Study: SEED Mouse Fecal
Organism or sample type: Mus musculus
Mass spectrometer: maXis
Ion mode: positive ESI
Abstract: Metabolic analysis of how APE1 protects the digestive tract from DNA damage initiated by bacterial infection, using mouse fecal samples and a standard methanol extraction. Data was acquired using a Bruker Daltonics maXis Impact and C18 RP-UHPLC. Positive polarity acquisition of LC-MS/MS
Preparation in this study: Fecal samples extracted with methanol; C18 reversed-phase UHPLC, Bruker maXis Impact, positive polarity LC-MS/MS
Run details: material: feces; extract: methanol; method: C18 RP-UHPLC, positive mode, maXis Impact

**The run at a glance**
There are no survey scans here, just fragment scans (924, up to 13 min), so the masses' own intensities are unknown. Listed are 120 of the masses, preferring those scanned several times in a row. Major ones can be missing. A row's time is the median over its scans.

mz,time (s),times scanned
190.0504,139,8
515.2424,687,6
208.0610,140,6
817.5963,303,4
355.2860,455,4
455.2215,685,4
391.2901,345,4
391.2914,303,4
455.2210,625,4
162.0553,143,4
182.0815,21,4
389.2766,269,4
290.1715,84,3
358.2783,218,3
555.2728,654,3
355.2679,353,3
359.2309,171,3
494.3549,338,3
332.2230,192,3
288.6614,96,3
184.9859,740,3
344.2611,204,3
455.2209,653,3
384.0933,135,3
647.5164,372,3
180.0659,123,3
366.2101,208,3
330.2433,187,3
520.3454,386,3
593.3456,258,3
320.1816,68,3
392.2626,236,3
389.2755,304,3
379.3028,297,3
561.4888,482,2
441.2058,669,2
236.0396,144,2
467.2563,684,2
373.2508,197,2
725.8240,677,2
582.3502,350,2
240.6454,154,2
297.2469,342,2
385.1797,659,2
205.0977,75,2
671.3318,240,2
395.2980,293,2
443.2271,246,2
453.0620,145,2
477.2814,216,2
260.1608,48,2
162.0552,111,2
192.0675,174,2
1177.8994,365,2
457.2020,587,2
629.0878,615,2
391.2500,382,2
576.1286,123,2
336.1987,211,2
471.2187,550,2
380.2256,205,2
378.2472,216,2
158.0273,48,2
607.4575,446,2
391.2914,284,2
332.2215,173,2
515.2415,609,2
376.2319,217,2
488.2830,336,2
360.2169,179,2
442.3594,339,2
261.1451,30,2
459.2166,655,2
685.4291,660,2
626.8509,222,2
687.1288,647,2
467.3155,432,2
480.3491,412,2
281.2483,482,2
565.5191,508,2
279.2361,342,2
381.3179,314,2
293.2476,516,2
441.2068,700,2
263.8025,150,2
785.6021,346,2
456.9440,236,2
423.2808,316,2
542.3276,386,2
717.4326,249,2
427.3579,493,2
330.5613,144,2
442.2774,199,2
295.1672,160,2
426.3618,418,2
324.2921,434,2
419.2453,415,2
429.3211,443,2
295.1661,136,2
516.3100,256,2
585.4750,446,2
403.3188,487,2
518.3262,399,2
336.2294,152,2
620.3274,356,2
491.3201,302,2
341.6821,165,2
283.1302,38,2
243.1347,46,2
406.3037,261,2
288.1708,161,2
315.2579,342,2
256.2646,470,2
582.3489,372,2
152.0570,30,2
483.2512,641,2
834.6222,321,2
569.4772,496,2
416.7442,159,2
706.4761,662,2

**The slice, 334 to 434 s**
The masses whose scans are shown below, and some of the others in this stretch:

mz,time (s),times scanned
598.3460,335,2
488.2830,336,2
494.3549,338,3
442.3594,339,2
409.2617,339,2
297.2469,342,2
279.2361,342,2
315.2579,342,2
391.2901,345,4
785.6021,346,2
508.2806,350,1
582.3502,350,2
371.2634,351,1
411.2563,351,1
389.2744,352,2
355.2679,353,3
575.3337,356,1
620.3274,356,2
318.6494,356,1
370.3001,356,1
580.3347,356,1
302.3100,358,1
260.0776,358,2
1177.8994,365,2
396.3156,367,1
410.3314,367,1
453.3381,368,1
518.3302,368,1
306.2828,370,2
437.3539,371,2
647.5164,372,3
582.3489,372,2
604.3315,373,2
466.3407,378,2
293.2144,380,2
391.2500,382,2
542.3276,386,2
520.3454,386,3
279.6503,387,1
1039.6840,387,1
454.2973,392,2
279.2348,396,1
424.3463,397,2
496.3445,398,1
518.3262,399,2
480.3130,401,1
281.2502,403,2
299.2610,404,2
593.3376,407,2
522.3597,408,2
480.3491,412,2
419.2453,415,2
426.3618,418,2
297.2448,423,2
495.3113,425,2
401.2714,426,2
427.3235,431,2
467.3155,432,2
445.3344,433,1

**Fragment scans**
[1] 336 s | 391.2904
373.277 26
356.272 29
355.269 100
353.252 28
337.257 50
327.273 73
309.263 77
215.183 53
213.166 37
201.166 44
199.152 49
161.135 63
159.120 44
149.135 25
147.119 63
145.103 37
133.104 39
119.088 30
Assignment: Likely formula C24H38O4 ([M+H]+, ion C24H39O4+). Estimated probability 0.83. Likely class: Steroids and steroid derivatives. A better scan would help confirm this.
Assigned peaks: 119.088 = C9H11+ | 133.104 = C10H13+ | 145.103 = C11H13+ | 147.119 = C11H15+ | 149.135 = C11H17+ | 161.135 = C12H17+ | 201.166 = C15H21+ | 213.166 = C16H21+ | 215.183 = C16H23+ | 309.263 = C23H33+ | 327.273 = C23H35O+ | 337.257 = C24H33O+ | 355.269 = C24H35O2+ | 373.277 = C24H37O3+

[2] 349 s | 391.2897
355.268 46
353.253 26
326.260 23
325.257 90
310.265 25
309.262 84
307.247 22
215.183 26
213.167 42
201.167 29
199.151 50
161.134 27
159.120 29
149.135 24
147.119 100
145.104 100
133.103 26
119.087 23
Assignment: [M+H]+ of C24H38O4; best candidate, uncertain: 12-Ketolithocholic acid, CC(CCC(=O)O)C1CCC2C3CCC4CC(O)CCC4(C)C3CC(=O)C12C. Estimated probability 0.52. Likely class: Steroids and steroid derivatives.
Structure candidates for C24H38O4 [M+H]+, most likely first: 12-Ketolithocholic acid, CC(CCC(=O)O)C1CCC2C3CCC4CC(O)CCC4(C)C3CC(=O)C12C, p=0.52 | 7beta-Hydroxy-12-oxo-5beta-cholan-24-oic Acid, CC(CCC(=O)O)C1CCC2C3C(O)CC4CCCCC4(C)C3CC(=O)C12C, p=0.04 | not listed, p=0.44
Assigned peaks: 119.087 = C9H11+ | 133.103 = C10H13+ | 145.104 = C11H13+ | 147.119 = C11H15+ | 149.135 = C11H17+ | 161.134 = C12H17+ | 199.151 = C15H19+ | 201.167 = C15H21+ | 213.167 = C16H21+ | 215.183 = C16H23+ | 309.262 = C23H33+ | 325.257 = C23H33O+ | 355.268 = C24H35O2+

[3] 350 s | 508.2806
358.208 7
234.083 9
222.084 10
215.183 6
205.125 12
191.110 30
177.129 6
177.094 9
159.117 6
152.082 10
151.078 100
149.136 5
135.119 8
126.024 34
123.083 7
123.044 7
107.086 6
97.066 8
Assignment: Likely formula C27H41NO6S ([M+H]+, ion C27H42NO6S+). Estimated probability 0.88. Likely class: Prenol lipids.
Structure candidates for C27H41NO6S [M+H]+, most likely first: CC(=CCCC1(C)CCc2cc(O)c(C)c(C)c2O1)CCC=C(C)CCC(=O)NCCS(=O)(=O)O (in silico), p=0.21 | not listed, p=0.79
Assigned peaks: 97.066 = C6H9O+ | 107.086 = C8H11+ | 123.044 = C7H7O2+ | 126.024 = C2H8NO3S+ | 135.119 = C10H15+ | 159.117 = C12H15+ | 177.129 = C12H17O+ | 191.110 = C9H19O2S+ | 234.083 = C9H16NO4S+ | 358.208 = C18H32NO4S+

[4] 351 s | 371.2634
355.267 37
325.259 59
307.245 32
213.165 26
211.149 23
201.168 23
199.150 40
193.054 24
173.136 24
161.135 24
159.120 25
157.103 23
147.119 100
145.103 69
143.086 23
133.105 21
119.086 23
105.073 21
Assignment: Composition C24H35O3+; not identified further. Estimated probability 0.96. Likely class: Steroids and steroid derivatives. A better scan would help confirm this.
Assigned peaks: 119.086 = C9H11+ | 143.086 = C11H11+ | 145.103 = C11H13+ | 147.119 = C11H15+ | 157.103 = C12H13+ | 161.135 = C12H17+ | 199.150 = C15H19+ | 211.149 = C16H19+ | 213.165 = C16H21+ | 307.245 = C23H31+

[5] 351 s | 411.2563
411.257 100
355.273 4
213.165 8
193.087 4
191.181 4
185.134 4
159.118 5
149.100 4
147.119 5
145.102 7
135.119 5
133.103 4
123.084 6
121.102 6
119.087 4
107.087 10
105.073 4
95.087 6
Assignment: Best ion formula, uncertain: C24H36NaO4+. A better scan would help confirm this. Estimated probability 0.78.
Assigned peaks: 95.087 = C7H11+ | 107.087 = C8H11+ | 119.087 = C9H11+ | 121.102 = C9H13+ | 133.103 = C10H13+ | 135.119 = C10H15+ | 145.102 = C11H13+ | 147.119 = C11H15+ | 159.118 = C12H15+ | 185.134 = C14H17+ | 191.181 = C14H23+ | 193.087 = C11H13O3+ | 411.257 = precursor

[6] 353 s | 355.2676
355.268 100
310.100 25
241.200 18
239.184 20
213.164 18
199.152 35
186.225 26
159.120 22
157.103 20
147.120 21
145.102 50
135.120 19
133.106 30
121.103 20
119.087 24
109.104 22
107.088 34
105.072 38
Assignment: Best ion formula, uncertain: C24H35O2+. Estimated probability 0.88. Likely class: Steroids and steroid derivatives. Possibly formed in the source.
Assigned peaks: 105.072 = C8H9+ | 107.088 = C8H11+ | 119.087 = C9H11+ | 121.103 = C9H13+ | 145.102 = C11H13+ | 157.103 = C12H13+ | 213.164 = C16H21+ | 355.268 = precursor

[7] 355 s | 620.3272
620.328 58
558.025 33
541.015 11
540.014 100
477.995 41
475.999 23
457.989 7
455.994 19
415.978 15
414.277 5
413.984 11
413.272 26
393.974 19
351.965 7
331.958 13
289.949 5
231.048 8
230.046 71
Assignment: Best ion formula, uncertain: C34H47NNaO8+. This ion alone may not settle the call. Some main peaks are unassigned, so the spectrum may be mixed.

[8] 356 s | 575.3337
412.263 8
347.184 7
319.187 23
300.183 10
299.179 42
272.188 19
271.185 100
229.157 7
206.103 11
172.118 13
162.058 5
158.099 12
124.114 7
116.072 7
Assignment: Low-mass fragments fit 124.114 C8H14N+, 116.072 C5H10NO2+.

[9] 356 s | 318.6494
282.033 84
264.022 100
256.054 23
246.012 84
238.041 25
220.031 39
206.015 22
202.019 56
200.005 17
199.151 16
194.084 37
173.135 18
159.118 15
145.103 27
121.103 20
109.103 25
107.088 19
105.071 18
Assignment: Low-mass fragments fit 109.103 C8H13+.

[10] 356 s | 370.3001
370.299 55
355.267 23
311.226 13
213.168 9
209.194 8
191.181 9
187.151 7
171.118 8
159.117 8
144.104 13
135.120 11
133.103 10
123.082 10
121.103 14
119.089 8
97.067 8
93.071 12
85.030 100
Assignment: Composition C21H40NO4+; not identified further. Estimated probability 0.94. Likely class: Fatty Acyls. A better scan would help confirm this.
Assigned peaks: 85.030 = C4H5O2+ | 93.071 = C7H9+ | 97.067 = C6H9O+ | 121.103 = C9H13+ | 123.082 = C8H11O+ | 133.103 = C10H13+ | 144.104 = C7H14NO2+ | 159.117 = C12H15+ | 171.118 = C13H15+ | 191.181 = C14H23+ | 311.226 = C18H31O4+ | 370.299 = precursor

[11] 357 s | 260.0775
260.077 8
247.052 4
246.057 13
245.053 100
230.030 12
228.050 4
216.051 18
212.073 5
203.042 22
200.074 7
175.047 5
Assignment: Likely formula C14H13NO2S ([M+H]+, ion C14H14NO2S+). Estimated probability 0.88.
Assigned peaks: 212.073 = C13H10NO2+ | 216.051 = C12H10NOS+ | 228.050 = C13H10NOS+ | 230.030 = C12H8NO2S+ | 260.077 = precursor

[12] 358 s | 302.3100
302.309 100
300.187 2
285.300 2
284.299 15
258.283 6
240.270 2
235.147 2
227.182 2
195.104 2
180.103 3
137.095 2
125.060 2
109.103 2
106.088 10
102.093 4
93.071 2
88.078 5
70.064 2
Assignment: Likely formula C18H39NO2 ([M+H]+, ion C18H40NO2+). A better scan would help confirm this. Estimated probability 0.82.
Structure candidates, most likely first: 2,2'-(Tetradecylimino)diethanol, CCCCCCCCCCCCCCN(CCO)CCO as [M+H]+, p=0.24 | stearic acid, CCCCCCCCCCCCCCCCCC(=O)O as [M+NH4]+, p=0.03 | not listed, p=0.73
Assigned peaks: 70.064 = C4H8N+ | 88.078 = C4H10NO+ | 93.071 = C7H9+ | 102.093 = C5H12NO+ | 106.088 = C4H12NO2+ | 109.103 = C8H13+ | 240.270 = C16H34N+ | 258.283 = C16H36NO+ | 284.299 = C18H38NO+ | 302.309 = precursor

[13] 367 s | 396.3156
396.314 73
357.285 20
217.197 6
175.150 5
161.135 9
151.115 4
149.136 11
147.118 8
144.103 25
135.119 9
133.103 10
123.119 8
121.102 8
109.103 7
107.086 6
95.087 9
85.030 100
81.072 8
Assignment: Best ion formula, uncertain: C23H42NO4+. Estimated probability 0.79.
Assigned peaks: 81.072 = C6H9+ | 85.030 = C4H5O2+ | 95.087 = C7H11+ | 107.086 = C8H11+ | 109.103 = C8H13+ | 121.102 = C9H13+ | 123.119 = C9H15+ | 133.103 = C10H13+ | 144.103 = C7H14NO2+ | 147.118 = C11H15+ | 161.135 = C12H17+ | 175.150 = C13H19+ | 217.197 = C16H25+ | 396.314 = precursor

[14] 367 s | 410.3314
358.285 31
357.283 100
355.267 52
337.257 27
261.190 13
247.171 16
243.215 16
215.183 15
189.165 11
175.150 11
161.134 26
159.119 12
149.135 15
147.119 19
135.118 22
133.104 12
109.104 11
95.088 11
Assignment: [M+NH4]+ of C24H40O4; probably Deoxycholic acid, CC(CCC(=O)O)C1CCC2C3CCC4CC(O)CCC4(C)C3CC(O)C12C or a near isomer. Estimated probability 0.84. Likely class: Steroids and steroid derivatives. A better scan would help confirm this.
Structure candidates for C24H40O4 [M+NH4]+, most likely first: Deoxycholic acid, CC(CCC(=O)O)C1CCC2C3CCC4CC(O)CCC4(C)C3CC(O)C12C, p=0.13 | Hyodeoxycholic acid, CC(CCC(=O)O)C1CCC2C3CC(O)C4CC(O)CCC4(C)C3CCC12C, p=0.10 | ChenoDeoxyCholic acid, CC(CCC(=O)O)C1CCC2C3C(O)CC4CC(O)CCC4(C)C3CCC12C, p=0.07 | CC1CCC2(C)C(C1)CC(O)C1C3CCC(C(C)CCC(=O)O)C3C(O)CC12, p=0.06 | CC(CCC(=O)O)C1CCC2C3CCC4CC(O)CCC4(C)C3C(O)CC12C, p=0.04 | not listed, p=0.60
Assigned peaks: 133.104 = C10H13+ | 135.118 = C10H15+ | 147.119 = C11H15+ | 149.135 = C11H17+ | 159.119 = C12H15+ | 161.134 = C12H17+ | 175.150 = C13H19+ | 189.165 = C14H21+ | 357.283 = C24H37O2+

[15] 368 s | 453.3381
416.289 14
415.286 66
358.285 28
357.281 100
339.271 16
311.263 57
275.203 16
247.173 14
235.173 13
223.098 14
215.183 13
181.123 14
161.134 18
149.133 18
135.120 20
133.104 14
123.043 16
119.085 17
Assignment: Best ion formula, uncertain: C30H45O3+. A better scan would help confirm this. Estimated probability 0.78.
Assigned peaks: 119.085 = C9H11+ | 133.104 = C10H13+ | 149.133 = C11H17+ | 161.134 = C12H17+ | 181.123 = C11H17O2+ | 235.173 = C15H23O2+ | 247.173 = C16H23O2+ | 275.203 = C18H27O2+ | 339.271 = C24H35O+ | 357.281 = C24H37O2+

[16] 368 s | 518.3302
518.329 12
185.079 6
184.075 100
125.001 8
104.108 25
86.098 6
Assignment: Likely formula C26H48NO7P ([M+H]+, ion C26H49NO7P+). Estimated probability 0.90. Likely class: Glycerophospholipids.
Assigned peaks: 86.098 = C5H12N+ | 104.108 = C5H14NO+ | 125.001 = C2H6O4P+ | 518.329 = precursor

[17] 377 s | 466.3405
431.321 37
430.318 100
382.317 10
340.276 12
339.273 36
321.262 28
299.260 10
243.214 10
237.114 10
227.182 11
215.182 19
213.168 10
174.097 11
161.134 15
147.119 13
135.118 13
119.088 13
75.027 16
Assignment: [M+H]+ of C27H47NO3S; best candidate, uncertain: CSCCNC(=O)CCC(C)C1CCC2C3CCC4CC(O)CCC4(C)C3CC(O)C12C. Estimated probability 0.55. Likely class: Steroids and steroid derivatives.
Structure candidates for C27H47NO3S [M+H]+, most likely first: CSCCNC(=O)CCC(C)C1CCC2C3CCC4CC(O)CCC4(C)C3CC(O)C12C, p=0.55 | CSCCNC(=O)CCC(C)C1CCC2C3C(O)CC4CC(O)CCC4(C)C3CCC12C, p=0.06 | not listed, p=0.39
Assigned peaks: 75.027 = C3H7S+ | 135.118 = C10H15+ | 161.134 = C12H17+ | 174.097 = C8H16NOS+ | 213.168 = C13H25S+ | 299.260 = C18H35O3+ | 382.317 = C23H44NOS+ | 430.318 = C27H44NOS+

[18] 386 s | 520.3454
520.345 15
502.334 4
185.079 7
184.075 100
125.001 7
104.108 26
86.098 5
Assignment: Likely formula C26H50NO7P ([M+H]+, ion C26H51NO7P+). Estimated probability 0.98. Likely class: Glycerophospholipids.
Assigned peaks: 86.098 = C5H12N+ | 104.108 = C5H14NO+ | 125.001 = C2H6O4P+ | 502.334 = C26H49NO6P+ | 520.345 = precursor

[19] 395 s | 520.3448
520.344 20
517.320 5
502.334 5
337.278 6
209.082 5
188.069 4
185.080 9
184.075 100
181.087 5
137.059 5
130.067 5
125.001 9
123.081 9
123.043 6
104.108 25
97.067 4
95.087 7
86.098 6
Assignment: Lipid: LPC 18:2 (C26H50NO7P, [M+H]+).
Assigned peaks: 86.098 = C5H12N+ | 95.087 = C7H11+ | 97.067 = C6H9O+ | 104.108 = C5H14NO+ | 123.043 = C7H7O2+ | 123.081 = C8H11O+ | 125.001 = C2H6O4P+ | 130.067 = C9H8N+ | 137.059 = C8H9O2+ | 181.087 = C10H13O3+ | 209.082 = C11H13O4+ | 502.334 = C26H49NO6P+ | 520.344 = precursor

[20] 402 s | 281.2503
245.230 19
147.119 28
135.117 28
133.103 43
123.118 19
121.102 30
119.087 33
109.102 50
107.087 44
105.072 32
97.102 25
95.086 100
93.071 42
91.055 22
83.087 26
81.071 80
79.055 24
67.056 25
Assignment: Tentatively the lipid FA 18:1;O (C18H34O3, [M+H-H2O]+). Estimated probability 0.56.
Assigned peaks: 67.056 = C5H7+ | 79.055 = C6H7+ | 81.071 = C6H9+ | 83.087 = C6H11+ | 91.055 = C7H7+ | 93.071 = C7H9+ | 95.086 = C7H11+ | 97.102 = C7H13+ | 105.072 = C8H9+ | 107.087 = C8H11+ | 109.102 = C8H13+ | 119.087 = C9H11+ | 121.102 = C9H13+ | 123.118 = C9H15+ | 133.103 = C10H13+ | 135.117 = C10H15+ | 147.119 = C11H15+ | 245.230 = C18H29+

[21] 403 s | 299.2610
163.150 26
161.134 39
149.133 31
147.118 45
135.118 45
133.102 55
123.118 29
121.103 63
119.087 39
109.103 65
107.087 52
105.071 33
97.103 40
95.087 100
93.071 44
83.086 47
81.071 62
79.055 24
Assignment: Elutes with scan 20, and together they fit one molecule, C18H34O3, as [M+H-H2O]+ there and [M+H]+ here. Tentatively the lipid FA 18:1;O (C18H34O3, [M+H]+). Estimated probability 0.51.
Assigned peaks: 79.055 = C6H7+ | 81.071 = C6H9+ | 83.086 = C6H11+ | 93.071 = C7H9+ | 95.087 = C7H11+ | 97.103 = C7H13+ | 105.071 = C8H9+ | 107.087 = C8H11+ | 109.103 = C8H13+ | 119.087 = C9H11+ | 121.103 = C9H13+ | 123.118 = C9H15+ | 133.102 = C10H13+ | 135.118 = C10H15+ | 147.118 = C11H15+ | 149.133 = C11H17+ | 161.134 = C12H17+ | 163.150 = C12H19+

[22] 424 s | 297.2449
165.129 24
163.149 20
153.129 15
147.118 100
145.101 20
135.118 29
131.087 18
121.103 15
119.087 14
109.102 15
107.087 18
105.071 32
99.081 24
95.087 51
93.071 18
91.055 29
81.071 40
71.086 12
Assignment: Composition C18H33O3+; not identified further. A better scan would help confirm this. Estimated probability 0.98.
Assigned peaks: 71.086 = C5H11+ | 81.071 = C6H9+ | 91.055 = C7H7+ | 93.071 = C7H9+ | 95.087 = C7H11+ | 99.081 = C6H11O+ | 105.071 = C8H9+ | 107.087 = C8H11+ | 109.102 = C8H13+ | 119.087 = C9H11+ | 121.103 = C9H13+ | 131.087 = C10H11+ | 135.118 = C10H15+ | 145.101 = C11H13+ | 147.118 = C11H15+ | 153.129 = C10H17O+ | 163.149 = C12H19+ | 165.129 = C11H17O+

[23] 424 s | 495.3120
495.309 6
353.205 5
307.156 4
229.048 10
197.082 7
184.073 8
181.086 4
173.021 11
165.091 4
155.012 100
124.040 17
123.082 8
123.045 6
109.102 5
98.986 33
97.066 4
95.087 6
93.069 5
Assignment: Tentatively the lipid LPG O-18:2 (C24H47O8P, [M+H]+). Estimated probability 0.56.
Assigned peaks: 93.069 = C7H9+ | 95.087 = C7H11+ | 97.066 = C6H9O+ | 98.986 = H4O4P+ | 109.102 = C8H13+ | 123.045 = C7H7O2+ | 123.082 = C8H11O+ | 165.091 = C10H13O2+ | 173.021 = C3H10O6P+ | 181.086 = C10H13O3+ | 197.082 = C10H13O4+ | 229.048 = C6H14O7P+ | 495.309 = precursor

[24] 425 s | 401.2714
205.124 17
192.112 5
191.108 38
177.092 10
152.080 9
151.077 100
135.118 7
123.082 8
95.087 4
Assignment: [M+H]+ of C25H36O4; best candidate, uncertain: 11'-carboxy-gamma-tocotrienol, CC(=CCCC1(C)CCc2cc(O)c(C)c(C)c2O1)CCC=C(C)CCC(=O)O. Estimated probability 0.56.
Structure candidates for C25H36O4 [M+H]+, most likely first: 11'-carboxy-gamma-tocotrienol, CC(=CCCC1(C)CCc2cc(O)c(C)c(C)c2O1)CCC=C(C)CCC(=O)O, p=0.56 | not listed, p=0.44
Assigned peaks: 95.087 = C7H11+ | 123.082 = C8H11O+ | 135.118 = C10H15+ | 151.077 = C9H11O2+ | 177.092 = C11H13O2+ | 191.108 = C12H15O2+ | 205.124 = C13H17O2+

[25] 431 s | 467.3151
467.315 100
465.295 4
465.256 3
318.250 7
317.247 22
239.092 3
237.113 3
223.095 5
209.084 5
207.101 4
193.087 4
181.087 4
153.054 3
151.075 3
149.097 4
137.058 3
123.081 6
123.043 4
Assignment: Likely formula C28H44O4 ([M+Na]+, ion C28H44NaO4+). Estimated probability 0.83. Likely class: Prenol lipids. This ion alone may not settle the call.
Assigned peaks: 123.081 = C8H11O+ | 137.058 = C6H10NaO2+ | 149.097 = C10H13O+ | 181.087 = C10H13O3+ | 209.084 = C11H13O4+ | 467.315 = precursor

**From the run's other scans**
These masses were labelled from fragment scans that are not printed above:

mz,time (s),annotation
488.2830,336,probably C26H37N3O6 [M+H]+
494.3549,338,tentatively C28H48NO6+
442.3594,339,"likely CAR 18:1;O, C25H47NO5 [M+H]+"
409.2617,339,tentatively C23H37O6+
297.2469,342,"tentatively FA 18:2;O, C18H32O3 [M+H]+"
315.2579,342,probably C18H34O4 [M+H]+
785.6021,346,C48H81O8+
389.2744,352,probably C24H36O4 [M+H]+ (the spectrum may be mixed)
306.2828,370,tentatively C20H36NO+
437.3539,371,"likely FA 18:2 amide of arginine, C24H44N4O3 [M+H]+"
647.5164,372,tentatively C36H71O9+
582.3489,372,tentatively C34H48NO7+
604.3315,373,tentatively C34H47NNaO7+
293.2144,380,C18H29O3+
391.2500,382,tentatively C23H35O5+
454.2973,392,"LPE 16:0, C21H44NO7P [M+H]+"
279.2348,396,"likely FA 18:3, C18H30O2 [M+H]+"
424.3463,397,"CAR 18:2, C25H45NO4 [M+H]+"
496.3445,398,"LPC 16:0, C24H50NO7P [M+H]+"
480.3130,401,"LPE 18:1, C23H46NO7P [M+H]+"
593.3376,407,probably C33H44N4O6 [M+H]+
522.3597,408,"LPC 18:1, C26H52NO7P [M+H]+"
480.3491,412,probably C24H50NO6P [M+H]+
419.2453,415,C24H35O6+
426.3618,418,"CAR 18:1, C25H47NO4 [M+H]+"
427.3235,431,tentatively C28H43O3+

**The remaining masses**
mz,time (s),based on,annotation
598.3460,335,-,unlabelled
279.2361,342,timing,probably [M+H-H2O]+ of the molecule that gives 297.2469 (tentatively FA 18:2;O)
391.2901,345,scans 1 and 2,"tentatively 12-Ketolithocholic acid, C24H38O4 [M+H]+"
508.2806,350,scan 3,probably C27H41NO6S [M+H]+
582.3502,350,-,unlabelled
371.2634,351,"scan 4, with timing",probably [M+H-H2O]+ of the molecule that gives 389.2744 (C24H36O4)
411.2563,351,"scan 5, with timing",probably [M+Na]+ of the molecule that gives 389.2744 (C24H36O4)
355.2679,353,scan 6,tentatively C24H35O2+
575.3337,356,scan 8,unlabelled
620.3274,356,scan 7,tentatively C34H47NNaO8+ (the spectrum may be mixed)
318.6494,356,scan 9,unlabelled
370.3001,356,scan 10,probably C21H40NO4+
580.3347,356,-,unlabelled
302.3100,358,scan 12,probably C18H39NO2 [M+H]+
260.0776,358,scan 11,probably C14H13NO2S [M+H]+
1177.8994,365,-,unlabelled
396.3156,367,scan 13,tentatively C23H42NO4+
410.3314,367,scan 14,"likely Deoxycholic acid or an isomer, C24H40O4 [M+NH4]+"
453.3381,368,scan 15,tentatively C30H45O3+
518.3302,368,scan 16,probably C26H48NO7P [M+H]+
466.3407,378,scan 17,"tentatively CSCCNC(=O)CCC(C)C1CCC2C3CCC4CC(O)CCC4(C)C3CC(O)C12C, C27H47NO3S [M+H]+"
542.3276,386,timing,probably [M+Na]+ of the molecule that gives 520.3454 (LPC 18:2)
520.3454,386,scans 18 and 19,"LPC 18:2, C26H50NO7P [M+H]+"
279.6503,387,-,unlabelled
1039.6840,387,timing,probably [2M+H]+ of the molecule that gives 520.3454 (LPC 18:2)
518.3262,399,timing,probably [M+Na]+ of the molecule that gives 496.3445 (LPC 16:0)
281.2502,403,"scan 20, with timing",probably [M+H-H2O]+ of the molecule that gives 299.2610 (tentatively FA 18:1;O)
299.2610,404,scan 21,"tentatively FA 18:1;O, C18H34O3 [M+H]+"
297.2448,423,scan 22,probably C18H33O3+
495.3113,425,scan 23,"tentatively LPG O-18:2, C24H47O8P [M+H]+"
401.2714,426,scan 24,"tentatively 11'-carboxy-gamma-tocotrienol, C25H36O4 [M+H]+"
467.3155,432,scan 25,probably C28H44O4 [M+Na]+
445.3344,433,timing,probably [M+H]+ of the molecule that gives 467.3155 (C28H44O4)

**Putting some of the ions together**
- At 342 s, 2 masses probably come from one molecule, tentatively FA 18:2;O (C18H32O3): 297.2469 [M+H]+ and 279.2361 [M+H-H2O]+.
- At 352 s, 3 masses probably come from one molecule, C24H36O4: 389.2744 [M+H]+, 411.2563 [M+Na]+ and 371.2634 [M+H-H2O]+.
- At 386 s, 3 masses probably come from one molecule, LPC 18:2 (C26H50NO7P): 520.3454 [M+H]+, 542.3276 [M+Na]+ and 1039.6840 [2M+H]+.
- At 398 s, 2 masses probably come from one molecule, LPC 16:0 (C24H50NO7P): 496.3445 [M+H]+ and 518.3262 [M+Na]+.
- At 404 s, 2 masses probably come from one molecule, tentatively FA 18:1;O (C18H34O3): 299.2610 [M+H]+ and 281.2502 [M+H-H2O]+.
- At 432 s, 2 masses probably come from one molecule, C28H44O4: 467.3155 [M+Na]+ and 445.3344 [M+H]+.